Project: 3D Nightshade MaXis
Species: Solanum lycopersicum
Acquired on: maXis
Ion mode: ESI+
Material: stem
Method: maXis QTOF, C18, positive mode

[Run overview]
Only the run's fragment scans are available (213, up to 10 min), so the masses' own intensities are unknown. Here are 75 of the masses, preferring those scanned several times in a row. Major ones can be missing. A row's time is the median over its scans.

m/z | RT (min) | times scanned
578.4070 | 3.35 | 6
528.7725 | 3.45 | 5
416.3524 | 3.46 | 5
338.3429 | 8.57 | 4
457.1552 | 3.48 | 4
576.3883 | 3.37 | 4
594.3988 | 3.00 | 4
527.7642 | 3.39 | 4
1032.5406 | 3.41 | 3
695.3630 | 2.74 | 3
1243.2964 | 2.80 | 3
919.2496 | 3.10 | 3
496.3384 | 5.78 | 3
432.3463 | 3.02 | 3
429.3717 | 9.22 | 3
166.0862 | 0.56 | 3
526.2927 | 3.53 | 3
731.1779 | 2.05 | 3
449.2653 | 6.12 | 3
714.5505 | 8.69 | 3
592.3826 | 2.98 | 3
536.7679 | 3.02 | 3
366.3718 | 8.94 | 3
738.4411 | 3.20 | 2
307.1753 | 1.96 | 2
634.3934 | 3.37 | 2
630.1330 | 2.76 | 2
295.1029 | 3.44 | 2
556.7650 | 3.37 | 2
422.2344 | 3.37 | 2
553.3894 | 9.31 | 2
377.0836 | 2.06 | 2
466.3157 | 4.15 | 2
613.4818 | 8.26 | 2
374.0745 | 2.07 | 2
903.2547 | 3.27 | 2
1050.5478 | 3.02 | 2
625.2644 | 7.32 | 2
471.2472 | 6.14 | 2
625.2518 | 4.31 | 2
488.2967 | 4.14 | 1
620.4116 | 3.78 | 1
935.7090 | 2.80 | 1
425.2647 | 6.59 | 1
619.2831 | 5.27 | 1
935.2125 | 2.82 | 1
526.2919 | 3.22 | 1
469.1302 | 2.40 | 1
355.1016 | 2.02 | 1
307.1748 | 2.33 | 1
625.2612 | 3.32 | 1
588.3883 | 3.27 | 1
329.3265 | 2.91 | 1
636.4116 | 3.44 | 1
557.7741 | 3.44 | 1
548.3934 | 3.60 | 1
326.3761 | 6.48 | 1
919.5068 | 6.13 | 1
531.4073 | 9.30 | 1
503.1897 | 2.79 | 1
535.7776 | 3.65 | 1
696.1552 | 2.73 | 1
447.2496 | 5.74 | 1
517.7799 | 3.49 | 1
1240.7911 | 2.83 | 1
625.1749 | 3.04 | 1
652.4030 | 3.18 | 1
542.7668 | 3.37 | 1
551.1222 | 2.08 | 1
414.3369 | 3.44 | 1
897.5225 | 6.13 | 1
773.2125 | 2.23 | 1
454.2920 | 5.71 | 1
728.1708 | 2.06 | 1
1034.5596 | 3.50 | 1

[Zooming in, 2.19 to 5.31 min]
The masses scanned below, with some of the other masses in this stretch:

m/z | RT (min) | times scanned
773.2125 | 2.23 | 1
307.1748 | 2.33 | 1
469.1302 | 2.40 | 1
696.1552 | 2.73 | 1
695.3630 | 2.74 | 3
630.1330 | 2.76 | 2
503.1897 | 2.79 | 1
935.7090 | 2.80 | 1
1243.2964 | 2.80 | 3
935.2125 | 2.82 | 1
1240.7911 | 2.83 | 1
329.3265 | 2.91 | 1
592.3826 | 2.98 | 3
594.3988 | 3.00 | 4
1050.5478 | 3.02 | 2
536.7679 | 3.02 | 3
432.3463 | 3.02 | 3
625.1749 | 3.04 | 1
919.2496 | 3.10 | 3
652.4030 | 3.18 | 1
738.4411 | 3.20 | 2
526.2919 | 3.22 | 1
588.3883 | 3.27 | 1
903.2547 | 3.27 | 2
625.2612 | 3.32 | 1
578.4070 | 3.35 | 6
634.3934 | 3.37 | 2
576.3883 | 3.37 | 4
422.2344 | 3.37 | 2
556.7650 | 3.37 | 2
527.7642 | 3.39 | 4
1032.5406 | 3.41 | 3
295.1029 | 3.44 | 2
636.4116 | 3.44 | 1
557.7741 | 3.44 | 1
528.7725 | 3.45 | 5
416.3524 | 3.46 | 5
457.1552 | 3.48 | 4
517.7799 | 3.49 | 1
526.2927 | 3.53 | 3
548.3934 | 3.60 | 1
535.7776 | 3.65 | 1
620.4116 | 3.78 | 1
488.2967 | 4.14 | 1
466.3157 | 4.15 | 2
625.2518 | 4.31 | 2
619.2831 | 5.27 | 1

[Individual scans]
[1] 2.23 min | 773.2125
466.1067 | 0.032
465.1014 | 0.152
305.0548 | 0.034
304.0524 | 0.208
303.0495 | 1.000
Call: [M+H]+ of C33H40O21; a weak lead is CC1OC(OCC2OC(Oc3cc(O)c4c(=O)c(OC5OC(CO)C(O)C(O)C5O)c(-c5ccc(O)c(O)c5)oc4c3)C(O)C(O)C2O)C(O)C(O)C1O or something close to it. Class: Flavonoids.
Annotated peaks: m/z 303.0495 C15H11O7+ | m/z 465.1014 C21H21O12+

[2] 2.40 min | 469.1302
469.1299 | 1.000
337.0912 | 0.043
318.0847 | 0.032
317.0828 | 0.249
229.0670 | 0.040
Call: Likely Gaultherin, COC(=O)c1ccccc1OC1OC(COC2OCC(O)C(O)C2O)C(O)C(O)C1O or a close isomer (C19H26O12, [M+Na]+). Class: Organooxygen compounds.
Annotated peaks: m/z 229.0670 C8H14NaO6+ | m/z 317.0828 C11H18NaO9+ loss of C8H8O3 | m/z 469.1299 precursor
Ranked candidates for C19H26O12 [M+Na]+: Gaultherin, COC(=O)c1ccccc1OC1OC(COC2OCC(O)C(O)C2O)C(O)C(O)C1O: 0.40 | none of these: 0.60

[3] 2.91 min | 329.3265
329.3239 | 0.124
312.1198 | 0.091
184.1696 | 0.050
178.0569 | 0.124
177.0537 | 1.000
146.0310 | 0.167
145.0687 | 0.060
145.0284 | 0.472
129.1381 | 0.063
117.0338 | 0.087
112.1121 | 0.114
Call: Small ions: 129.1381 C7H17N2+, 112.1121 C7H14N+. No formula scored well. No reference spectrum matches.

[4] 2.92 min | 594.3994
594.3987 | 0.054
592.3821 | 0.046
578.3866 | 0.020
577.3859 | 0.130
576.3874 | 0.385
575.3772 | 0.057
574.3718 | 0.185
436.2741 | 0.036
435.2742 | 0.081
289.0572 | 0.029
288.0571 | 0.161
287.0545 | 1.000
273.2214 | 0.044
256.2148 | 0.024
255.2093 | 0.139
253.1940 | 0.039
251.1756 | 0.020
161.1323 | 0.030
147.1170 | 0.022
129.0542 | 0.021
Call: Tentative composition C33H56NO8+. Class: Steroids and steroid derivatives.
Annotated peaks: m/z 255.2093 C19H27+ | m/z 273.2214 C19H29O+ | m/z 287.0545 C15H11O6+ | m/z 435.2742 C25H39O6+ loss of C8H17NO2 | m/z 576.3874 C33H54NO7+ loss of H2O | m/z 594.3987 precursor

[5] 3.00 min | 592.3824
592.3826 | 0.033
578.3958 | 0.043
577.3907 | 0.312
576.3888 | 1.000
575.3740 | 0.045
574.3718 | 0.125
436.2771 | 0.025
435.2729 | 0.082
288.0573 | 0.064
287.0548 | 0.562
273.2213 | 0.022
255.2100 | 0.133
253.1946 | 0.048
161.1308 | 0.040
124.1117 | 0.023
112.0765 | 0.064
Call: Tentative composition C33H54NO8+.

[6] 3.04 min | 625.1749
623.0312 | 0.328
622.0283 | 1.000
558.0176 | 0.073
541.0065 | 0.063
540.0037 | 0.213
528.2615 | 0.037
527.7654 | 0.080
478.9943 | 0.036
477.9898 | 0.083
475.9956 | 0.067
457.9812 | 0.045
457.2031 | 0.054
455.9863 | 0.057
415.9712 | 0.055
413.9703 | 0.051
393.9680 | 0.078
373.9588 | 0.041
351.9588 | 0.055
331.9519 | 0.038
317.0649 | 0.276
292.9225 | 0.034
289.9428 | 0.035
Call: Composition C28H33O16+; not identified further. Some main peaks are unassigned, so the spectrum may be mixed.

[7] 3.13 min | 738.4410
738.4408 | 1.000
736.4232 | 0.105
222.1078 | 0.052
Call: Composition C39H64NO12+; not identified further. This scan alone may not settle the call.

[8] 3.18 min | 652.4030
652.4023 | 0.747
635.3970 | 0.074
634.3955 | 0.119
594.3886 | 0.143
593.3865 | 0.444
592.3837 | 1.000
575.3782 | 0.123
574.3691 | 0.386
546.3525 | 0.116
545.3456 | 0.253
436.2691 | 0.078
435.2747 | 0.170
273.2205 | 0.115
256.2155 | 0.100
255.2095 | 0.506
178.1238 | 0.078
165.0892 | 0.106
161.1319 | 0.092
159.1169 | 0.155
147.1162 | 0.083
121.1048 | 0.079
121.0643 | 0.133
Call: Likely formula C35H57NO10 ([M+H]+, ion C35H58NO10+).
Annotated peaks: m/z 121.0643 C8H9O+ | m/z 147.1162 C11H15+ | m/z 159.1169 C12H15+ | m/z 161.1319 C12H17+ | m/z 178.1238 C11H16NO+ | m/z 255.2095 C19H27+ | m/z 273.2205 C19H29O+ | m/z 435.2747 C25H39O6+ | m/z 436.2691 C24H38NO6+ | m/z 545.3456 C32H49O7+ loss of C3H9NO3 | m/z 575.3782 C30H55O10+ loss of C5H3N | m/z 592.3837 C33H54NO8+ loss of C2H4O2 | m/z 634.3955 C35H56NO9+ loss of H2O | m/z 652.4023 precursor
Ranked candidates for C35H57NO10 [M+H]+: CC(=O)OC1CC(CO)CNC12OC1CC3C4CCC5CC(OC6OC(CO)C(O)C(O)C6O)CCC5(C)C4CCC3(C)C1C2C (in silico): 0.21 | none of these: 0.79

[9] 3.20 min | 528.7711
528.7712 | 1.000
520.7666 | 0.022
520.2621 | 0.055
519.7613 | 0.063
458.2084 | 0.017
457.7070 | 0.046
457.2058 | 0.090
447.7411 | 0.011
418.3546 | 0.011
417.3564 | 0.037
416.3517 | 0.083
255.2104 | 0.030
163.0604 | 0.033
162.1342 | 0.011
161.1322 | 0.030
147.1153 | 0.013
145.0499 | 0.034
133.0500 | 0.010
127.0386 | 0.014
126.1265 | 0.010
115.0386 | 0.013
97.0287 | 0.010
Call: Small ions: 161.1322 C12H17+, 126.1265 C8H16N+, 115.0386 C5H7O3+. No formula scored well. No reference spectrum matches.

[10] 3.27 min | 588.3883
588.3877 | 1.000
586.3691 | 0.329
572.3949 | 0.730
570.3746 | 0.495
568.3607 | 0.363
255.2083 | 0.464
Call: Tentative composition C34H54NO7+.

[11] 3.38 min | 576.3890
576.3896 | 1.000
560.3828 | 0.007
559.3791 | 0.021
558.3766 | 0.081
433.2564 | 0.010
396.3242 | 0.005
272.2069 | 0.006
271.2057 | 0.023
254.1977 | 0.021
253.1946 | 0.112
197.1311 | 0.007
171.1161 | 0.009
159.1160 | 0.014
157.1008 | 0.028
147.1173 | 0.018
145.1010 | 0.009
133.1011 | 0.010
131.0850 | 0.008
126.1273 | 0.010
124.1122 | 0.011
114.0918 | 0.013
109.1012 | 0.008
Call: [M+H]+ of C33H53NO7; a weak lead is 3beta-{O-glucopyranosyloxy}-22alphaN-spirosol-5-ene, CC1CCC2(NC1)OC1CC3C4CC=C5CC(OC6OC(CO)C(O)C(O)C6O)CCC5(C)C4CCC3(C)C1C2C or something close to it.
Annotated peaks: m/z 109.1012 C8H13+ | m/z 114.0918 C6H12NO+ | m/z 124.1122 C8H14N+ | m/z 126.1273 C8H16N+ | m/z 131.0850 C10H11+ | m/z 133.1011 C10H13+ | m/z 145.1010 C11H13+ | m/z 147.1173 C11H15+ | m/z 157.1008 C12H13+ | m/z 159.1160 C12H15+ | m/z 171.1161 C13H15+ | m/z 197.1311 C15H17+ | m/z 253.1946 C19H25+ | m/z 271.2057 C19H27O+ | m/z 396.3242 C27H42NO+ loss of C6H12O6 | m/z 433.2564 C25H37O6+ loss of C8H17NO | m/z 558.3766 C33H52NO6+ loss of H2O | m/z 576.3896 precursor

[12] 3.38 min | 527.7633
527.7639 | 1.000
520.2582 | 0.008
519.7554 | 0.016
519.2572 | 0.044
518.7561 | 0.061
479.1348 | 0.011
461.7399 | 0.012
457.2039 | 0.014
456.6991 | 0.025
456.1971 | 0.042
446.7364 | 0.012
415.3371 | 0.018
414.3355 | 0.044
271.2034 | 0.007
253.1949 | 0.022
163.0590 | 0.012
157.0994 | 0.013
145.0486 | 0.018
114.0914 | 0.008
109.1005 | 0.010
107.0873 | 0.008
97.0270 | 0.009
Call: No formula scored well. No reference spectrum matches.

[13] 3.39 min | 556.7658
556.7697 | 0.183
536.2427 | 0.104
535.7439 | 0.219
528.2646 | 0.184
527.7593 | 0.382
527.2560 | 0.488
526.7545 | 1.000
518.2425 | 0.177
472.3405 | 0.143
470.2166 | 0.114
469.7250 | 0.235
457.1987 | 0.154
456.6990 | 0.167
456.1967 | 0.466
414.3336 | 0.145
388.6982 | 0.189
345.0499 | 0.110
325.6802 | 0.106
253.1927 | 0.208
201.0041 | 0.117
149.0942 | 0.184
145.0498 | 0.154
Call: Mass differences fit CH2O to 526.7545. No formula scored well. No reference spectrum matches.

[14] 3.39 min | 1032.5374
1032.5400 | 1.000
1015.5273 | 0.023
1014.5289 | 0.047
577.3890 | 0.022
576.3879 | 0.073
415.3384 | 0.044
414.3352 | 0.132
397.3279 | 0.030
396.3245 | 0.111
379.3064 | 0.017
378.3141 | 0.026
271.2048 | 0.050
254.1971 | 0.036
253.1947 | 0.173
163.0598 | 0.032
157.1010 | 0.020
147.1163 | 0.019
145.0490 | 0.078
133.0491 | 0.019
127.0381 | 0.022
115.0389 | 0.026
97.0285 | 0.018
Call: Likely Dehydrotomatine, CC1CCC2(NC1)OC1CC3C4CC=C5CC(OC6OC(CO)C(OC7OC(CO)C(O)C(OC8OCC(O)C(O)C8O)C7OC7OC(CO)C(O)C(O)C7O)C(O)C6O)CCC5(C)C4CCC3(C)C1C2C or a close isomer (C50H81NO21, [M+H]+). Class: Steroids and steroid derivatives.
Annotated peaks: m/z 97.0285 C5H5O2+ | m/z 115.0389 C5H7O3+ | m/z 127.0381 C6H7O3+ | m/z 133.0491 C5H9O4+ | m/z 145.0490 C6H9O4+ | m/z 147.1163 C11H15+ | m/z 157.1010 C12H13+ | m/z 163.0598 C6H11O5+ | m/z 253.1947 C19H25+ | m/z 271.2048 C19H27O+ | m/z 378.3141 C27H40N+ | m/z 379.3064 C20H43O6+ | m/z 396.3245 C27H42NO+ | m/z 414.3352 C27H44NO2+ | m/z 576.3879 C33H54NO7+ | m/z 1014.5289 C50H80NO20+ loss of H2O | m/z 1032.5400 precursor
Ranked candidates for C50H81NO21 [M+H]+: Dehydrotomatine, CC1CCC2(NC1)OC1CC3C4CC=C5CC(OC6OC(CO)C(OC7OC(CO)C(O)C(OC8OCC(O)C(O)C8O)C7OC7OC(CO)C(O)C(O)C7O)C(O)C6O)CCC5(C)C4CCC3(C)C1C2C: 0.44 | none of these: 0.56

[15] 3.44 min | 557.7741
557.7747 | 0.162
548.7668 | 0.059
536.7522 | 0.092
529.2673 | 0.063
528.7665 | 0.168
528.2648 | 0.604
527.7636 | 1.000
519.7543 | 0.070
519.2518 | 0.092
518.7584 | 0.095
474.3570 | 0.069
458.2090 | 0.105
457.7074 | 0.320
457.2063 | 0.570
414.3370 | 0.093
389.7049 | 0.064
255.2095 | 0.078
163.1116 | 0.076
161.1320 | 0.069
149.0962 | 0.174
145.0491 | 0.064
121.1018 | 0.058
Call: Mass differences fit CH2O to 527.7636. Small ions: 161.1320 C12H17+, 121.1018 C9H13+. No formula scored well. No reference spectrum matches.

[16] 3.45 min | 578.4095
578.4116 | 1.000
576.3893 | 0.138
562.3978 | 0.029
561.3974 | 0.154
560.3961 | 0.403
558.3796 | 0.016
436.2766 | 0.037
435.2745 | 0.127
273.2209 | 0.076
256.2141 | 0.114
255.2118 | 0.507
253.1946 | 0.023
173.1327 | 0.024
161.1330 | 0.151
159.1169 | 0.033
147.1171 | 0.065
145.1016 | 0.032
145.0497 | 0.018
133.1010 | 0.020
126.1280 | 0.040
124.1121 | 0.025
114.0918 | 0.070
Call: Mass differences fit H2O to 560.3961. Small ions: 161.1330 C12H17+, 159.1169 C12H15+, 147.1171 C11H15+, 145.1016 C11H13+, 126.1280 C8H16N+. No formula scored well. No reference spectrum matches.

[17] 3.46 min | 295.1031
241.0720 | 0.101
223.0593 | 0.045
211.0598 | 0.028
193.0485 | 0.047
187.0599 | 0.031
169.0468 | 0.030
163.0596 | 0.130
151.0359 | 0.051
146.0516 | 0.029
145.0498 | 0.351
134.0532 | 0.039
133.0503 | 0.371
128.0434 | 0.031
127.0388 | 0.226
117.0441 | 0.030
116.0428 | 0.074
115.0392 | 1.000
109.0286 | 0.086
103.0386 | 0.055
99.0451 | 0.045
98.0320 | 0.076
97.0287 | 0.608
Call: Likely formula C11H18O9 ([M+H]+, ion C11H19O9+).
Annotated peaks: m/z 97.0287 C5H5O2+ loss of C6H14O7 | m/z 99.0451 C5H7O2+ loss of C6H12O7 | m/z 103.0386 C4H7O3+ loss of C7H12O6 | m/z 109.0286 C6H5O2+ | m/z 115.0392 C5H7O3+ loss of C6H12O6 | m/z 127.0388 C6H7O3+ loss of C5H12O6 | m/z 133.0503 C5H9O4+ loss of C6H10O5 | m/z 145.0498 C6H9O4+ loss of C5H10O5 | m/z 163.0596 C6H11O5+ loss of C5H8O4 | m/z 193.0485 C10H9O4+ | m/z 223.0593 C11H11O5+ | m/z 241.0720 C11H13O6+ loss of 3 H2O
Ranked candidates for C11H20O10 [M+H-H2O]+: Vicianose, OC1COC(OCC2OC(O)C(O)C(O)C2O)C(O)C1O: 0.12 | none of these: 0.88

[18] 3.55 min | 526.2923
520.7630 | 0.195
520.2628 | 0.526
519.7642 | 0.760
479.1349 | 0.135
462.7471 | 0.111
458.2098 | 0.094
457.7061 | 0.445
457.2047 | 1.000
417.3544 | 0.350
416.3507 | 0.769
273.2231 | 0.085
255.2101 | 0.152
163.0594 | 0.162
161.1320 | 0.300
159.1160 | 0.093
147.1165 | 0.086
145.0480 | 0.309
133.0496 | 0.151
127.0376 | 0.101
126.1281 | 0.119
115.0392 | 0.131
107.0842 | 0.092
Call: Small ions: 161.1320 C12H17+, 147.1165 C11H15+, 126.1281 C8H16N+, 115.0392 C5H7O3+. No formula scored well. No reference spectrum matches.

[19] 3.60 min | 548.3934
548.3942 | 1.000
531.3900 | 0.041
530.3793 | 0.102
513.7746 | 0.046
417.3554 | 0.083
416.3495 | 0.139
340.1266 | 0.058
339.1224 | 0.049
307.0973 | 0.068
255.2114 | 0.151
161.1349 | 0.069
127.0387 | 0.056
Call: Likely formula C32H53NO6 ([M+H]+, ion C32H54NO6+). Class: Steroids and steroid derivatives. This scan alone may not settle the call.
Annotated peaks: m/z 127.0387 C6H7O3+ | m/z 255.2114 C19H27+ | m/z 417.3554 C24H49O5+ loss of C8H5NO | m/z 530.3793 C32H52NO5+ loss of H2O | m/z 548.3942 precursor
Ranked candidates for C32H53NO6 [M+H]+: CC1CCC2(NC1)OC1CC3C4CCC5CC(OC6OCC(O)C(O)C6O)CCC5(C)C4CCC3(C)C1C2C (in silico): 0.14 | none of these: 0.86

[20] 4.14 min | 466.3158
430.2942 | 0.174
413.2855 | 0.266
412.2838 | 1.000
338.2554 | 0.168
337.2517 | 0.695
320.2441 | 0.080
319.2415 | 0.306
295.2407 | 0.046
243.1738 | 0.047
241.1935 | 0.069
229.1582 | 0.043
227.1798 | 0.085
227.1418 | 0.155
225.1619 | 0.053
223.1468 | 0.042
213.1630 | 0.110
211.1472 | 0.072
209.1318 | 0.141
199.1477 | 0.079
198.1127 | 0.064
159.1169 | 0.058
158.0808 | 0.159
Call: Putatively glycocholic acid (C26H43NO6, [M+H]+): CC(CCC(=O)NCC(=O)O)C1CCC2C3C(O)CC4CC(O)CCC4(C)C3CC(O)C12C. Class: Lipids and lipid-like molecules / Steroids and steroid derivatives.
Annotated peaks: m/z 158.0808 C7H12NO3+ (*C(C)CCC(=O)NCC(=O)O) | m/z 159.1169 C12H15+ | m/z 198.1127 C10H16NO3+ | m/z 199.1477 C15H19+ | m/z 209.1318 C16H17+ | m/z 211.1472 C16H19+ | m/z 213.1630 C16H21+ | m/z 223.1468 C17H19+ | m/z 225.1619 C17H21+ | m/z 227.1418 C16H19O+ | m/z 227.1798 C17H23+ | m/z 229.1582 C16H21O+ | m/z 241.1935 C18H25+ | m/z 243.1738 C17H23O+ | m/z 319.2415 C24H31+ | m/z 337.2517 C24H33O+ | m/z 412.2838 C26H38NO3+ loss of 3 H2O | m/z 430.2942 C26H40NO4+ loss of 2 H2O

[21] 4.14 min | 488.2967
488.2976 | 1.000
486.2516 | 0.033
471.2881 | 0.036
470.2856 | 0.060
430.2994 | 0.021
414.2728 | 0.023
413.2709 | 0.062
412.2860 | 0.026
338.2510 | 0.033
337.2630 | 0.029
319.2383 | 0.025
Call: Comes out with scan 20, and together they fit one molecule, C26H43NO6, as [M+H]+ there and [M+Na]+ here. Likely glycocholic acid, CC(CCC(=O)NCC(=O)O)C1CCC2C3C(O)CC4CC(O)CCC4(C)C3CC(O)C12C or a close isomer (C26H43NO6, [M+Na]+). Class: Steroids and steroid derivatives.
Annotated peaks: m/z 338.2510 C16H36NO6+ loss of C10H7Na | m/z 412.2860 C26H38NO3+ | m/z 413.2709 C26H37O4+ | m/z 470.2856 C26H41NNaO5+ loss of H2O | m/z 488.2976 precursor
Ranked candidates for C26H43NO6 [M+Na]+: glycocholic acid, CC(CCC(=O)NCC(=O)O)C1CCC2C3C(O)CC4CC(O)CCC4(C)C3CC(O)C12C: 0.35 | CC(CCC(=O)NCC(=O)O)C1CCC2C3CC(O)C4CC(O)CCC4(C)C3CC(O)C12C: 0.11 | CC(CCC(=O)NCC(=O)O)C1CCC2C3(O)CCC4CC(O)CCC4(C)C3CC(O)C12C: 0.05 | none of these: 0.49

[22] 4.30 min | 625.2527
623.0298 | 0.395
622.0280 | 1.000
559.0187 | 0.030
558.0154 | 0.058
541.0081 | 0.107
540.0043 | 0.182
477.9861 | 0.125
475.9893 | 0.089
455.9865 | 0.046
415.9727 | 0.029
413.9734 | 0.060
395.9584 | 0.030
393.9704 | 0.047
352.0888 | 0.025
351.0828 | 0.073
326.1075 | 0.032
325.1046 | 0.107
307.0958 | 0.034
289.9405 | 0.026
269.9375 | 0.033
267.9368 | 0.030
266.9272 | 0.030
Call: Tentative composition C36H37N2O8+. Some main peaks are unassigned, so the spectrum may be mixed.

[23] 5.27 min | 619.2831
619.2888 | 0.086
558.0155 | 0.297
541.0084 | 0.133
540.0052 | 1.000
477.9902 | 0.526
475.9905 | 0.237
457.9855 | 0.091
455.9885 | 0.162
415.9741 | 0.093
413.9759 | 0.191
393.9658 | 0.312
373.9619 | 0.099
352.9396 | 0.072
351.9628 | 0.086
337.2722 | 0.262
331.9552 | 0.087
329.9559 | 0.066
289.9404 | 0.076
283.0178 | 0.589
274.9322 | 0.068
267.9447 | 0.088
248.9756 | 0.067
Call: Tentative composition C27H49NaO12P+. Some main peaks are unassigned, so the spectrum may be mixed.

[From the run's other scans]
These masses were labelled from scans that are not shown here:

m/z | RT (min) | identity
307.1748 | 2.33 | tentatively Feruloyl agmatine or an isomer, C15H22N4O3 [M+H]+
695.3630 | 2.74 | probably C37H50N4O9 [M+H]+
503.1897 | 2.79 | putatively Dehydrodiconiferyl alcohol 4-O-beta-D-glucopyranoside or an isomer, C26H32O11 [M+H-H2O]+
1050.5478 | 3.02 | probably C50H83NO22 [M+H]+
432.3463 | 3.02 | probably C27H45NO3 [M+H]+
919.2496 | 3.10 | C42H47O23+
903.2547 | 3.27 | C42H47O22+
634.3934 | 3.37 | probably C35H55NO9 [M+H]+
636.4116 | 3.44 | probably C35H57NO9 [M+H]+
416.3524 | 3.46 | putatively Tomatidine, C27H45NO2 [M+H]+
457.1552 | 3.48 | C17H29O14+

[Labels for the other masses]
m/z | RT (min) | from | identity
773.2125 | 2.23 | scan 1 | tentatively CC1OC(OCC2OC(Oc3cc(O)c4c(=O)c(OC5OC(CO)C(O)C(O)C5O)c(-c5ccc(O)c(O)c5)oc4c3)C(O)C(O)C2O)C(O)C(O)C1O or an isomer, C33H40O21 [M+H]+
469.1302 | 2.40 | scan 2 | likely Gaultherin or an isomer, C19H26O12 [M+Na]+
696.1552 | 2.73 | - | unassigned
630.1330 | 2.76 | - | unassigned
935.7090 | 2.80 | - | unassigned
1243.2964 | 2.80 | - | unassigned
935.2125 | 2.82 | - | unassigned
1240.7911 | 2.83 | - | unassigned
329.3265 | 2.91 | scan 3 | unassigned
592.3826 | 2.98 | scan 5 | tentatively C33H54NO8+
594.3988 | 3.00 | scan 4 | tentatively C33H56NO8+
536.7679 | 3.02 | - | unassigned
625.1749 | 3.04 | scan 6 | probably C28H33O16+ (the spectrum may be mixed)
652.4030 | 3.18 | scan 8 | probably C35H57NO10 [M+H]+
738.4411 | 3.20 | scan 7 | probably C39H64NO12+
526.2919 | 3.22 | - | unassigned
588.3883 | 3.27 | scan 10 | tentatively C34H54NO7+
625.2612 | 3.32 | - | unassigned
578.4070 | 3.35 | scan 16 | unassigned
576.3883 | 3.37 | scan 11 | tentatively 3beta-{O-glucopyranosyloxy}-22alphaN-spirosol-5-ene or an isomer, C33H53NO7 [M+H]+
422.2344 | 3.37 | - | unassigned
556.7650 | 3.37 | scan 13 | unassigned
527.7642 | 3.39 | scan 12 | unassigned
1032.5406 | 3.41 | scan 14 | likely Dehydrotomatine or an isomer, C50H81NO21 [M+H]+
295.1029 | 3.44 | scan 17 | probably C11H18O9 [M+H]+
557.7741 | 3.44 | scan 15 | unassigned
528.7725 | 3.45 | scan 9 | unassigned
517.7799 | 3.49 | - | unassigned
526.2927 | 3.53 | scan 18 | unassigned
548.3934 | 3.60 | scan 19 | probably C32H53NO6 [M+H]+
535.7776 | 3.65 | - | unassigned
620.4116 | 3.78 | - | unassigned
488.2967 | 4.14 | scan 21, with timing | probably [M+Na]+ of the molecule that gives 466.3157 (putatively glycocholic acid)
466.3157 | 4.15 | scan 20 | putatively glycocholic acid, C26H43NO6 [M+H]+
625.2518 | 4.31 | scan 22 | tentatively C36H37N2O8+ (the spectrum may be mixed)
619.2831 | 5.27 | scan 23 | tentatively C27H49NaO12P+ (the spectrum may be mixed)

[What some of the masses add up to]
- At 4.15 min, 2 masses probably come from one molecule, putatively glycocholic acid (C26H43NO6): 466.3157 [M+H]+ and 488.2967 [M+Na]+.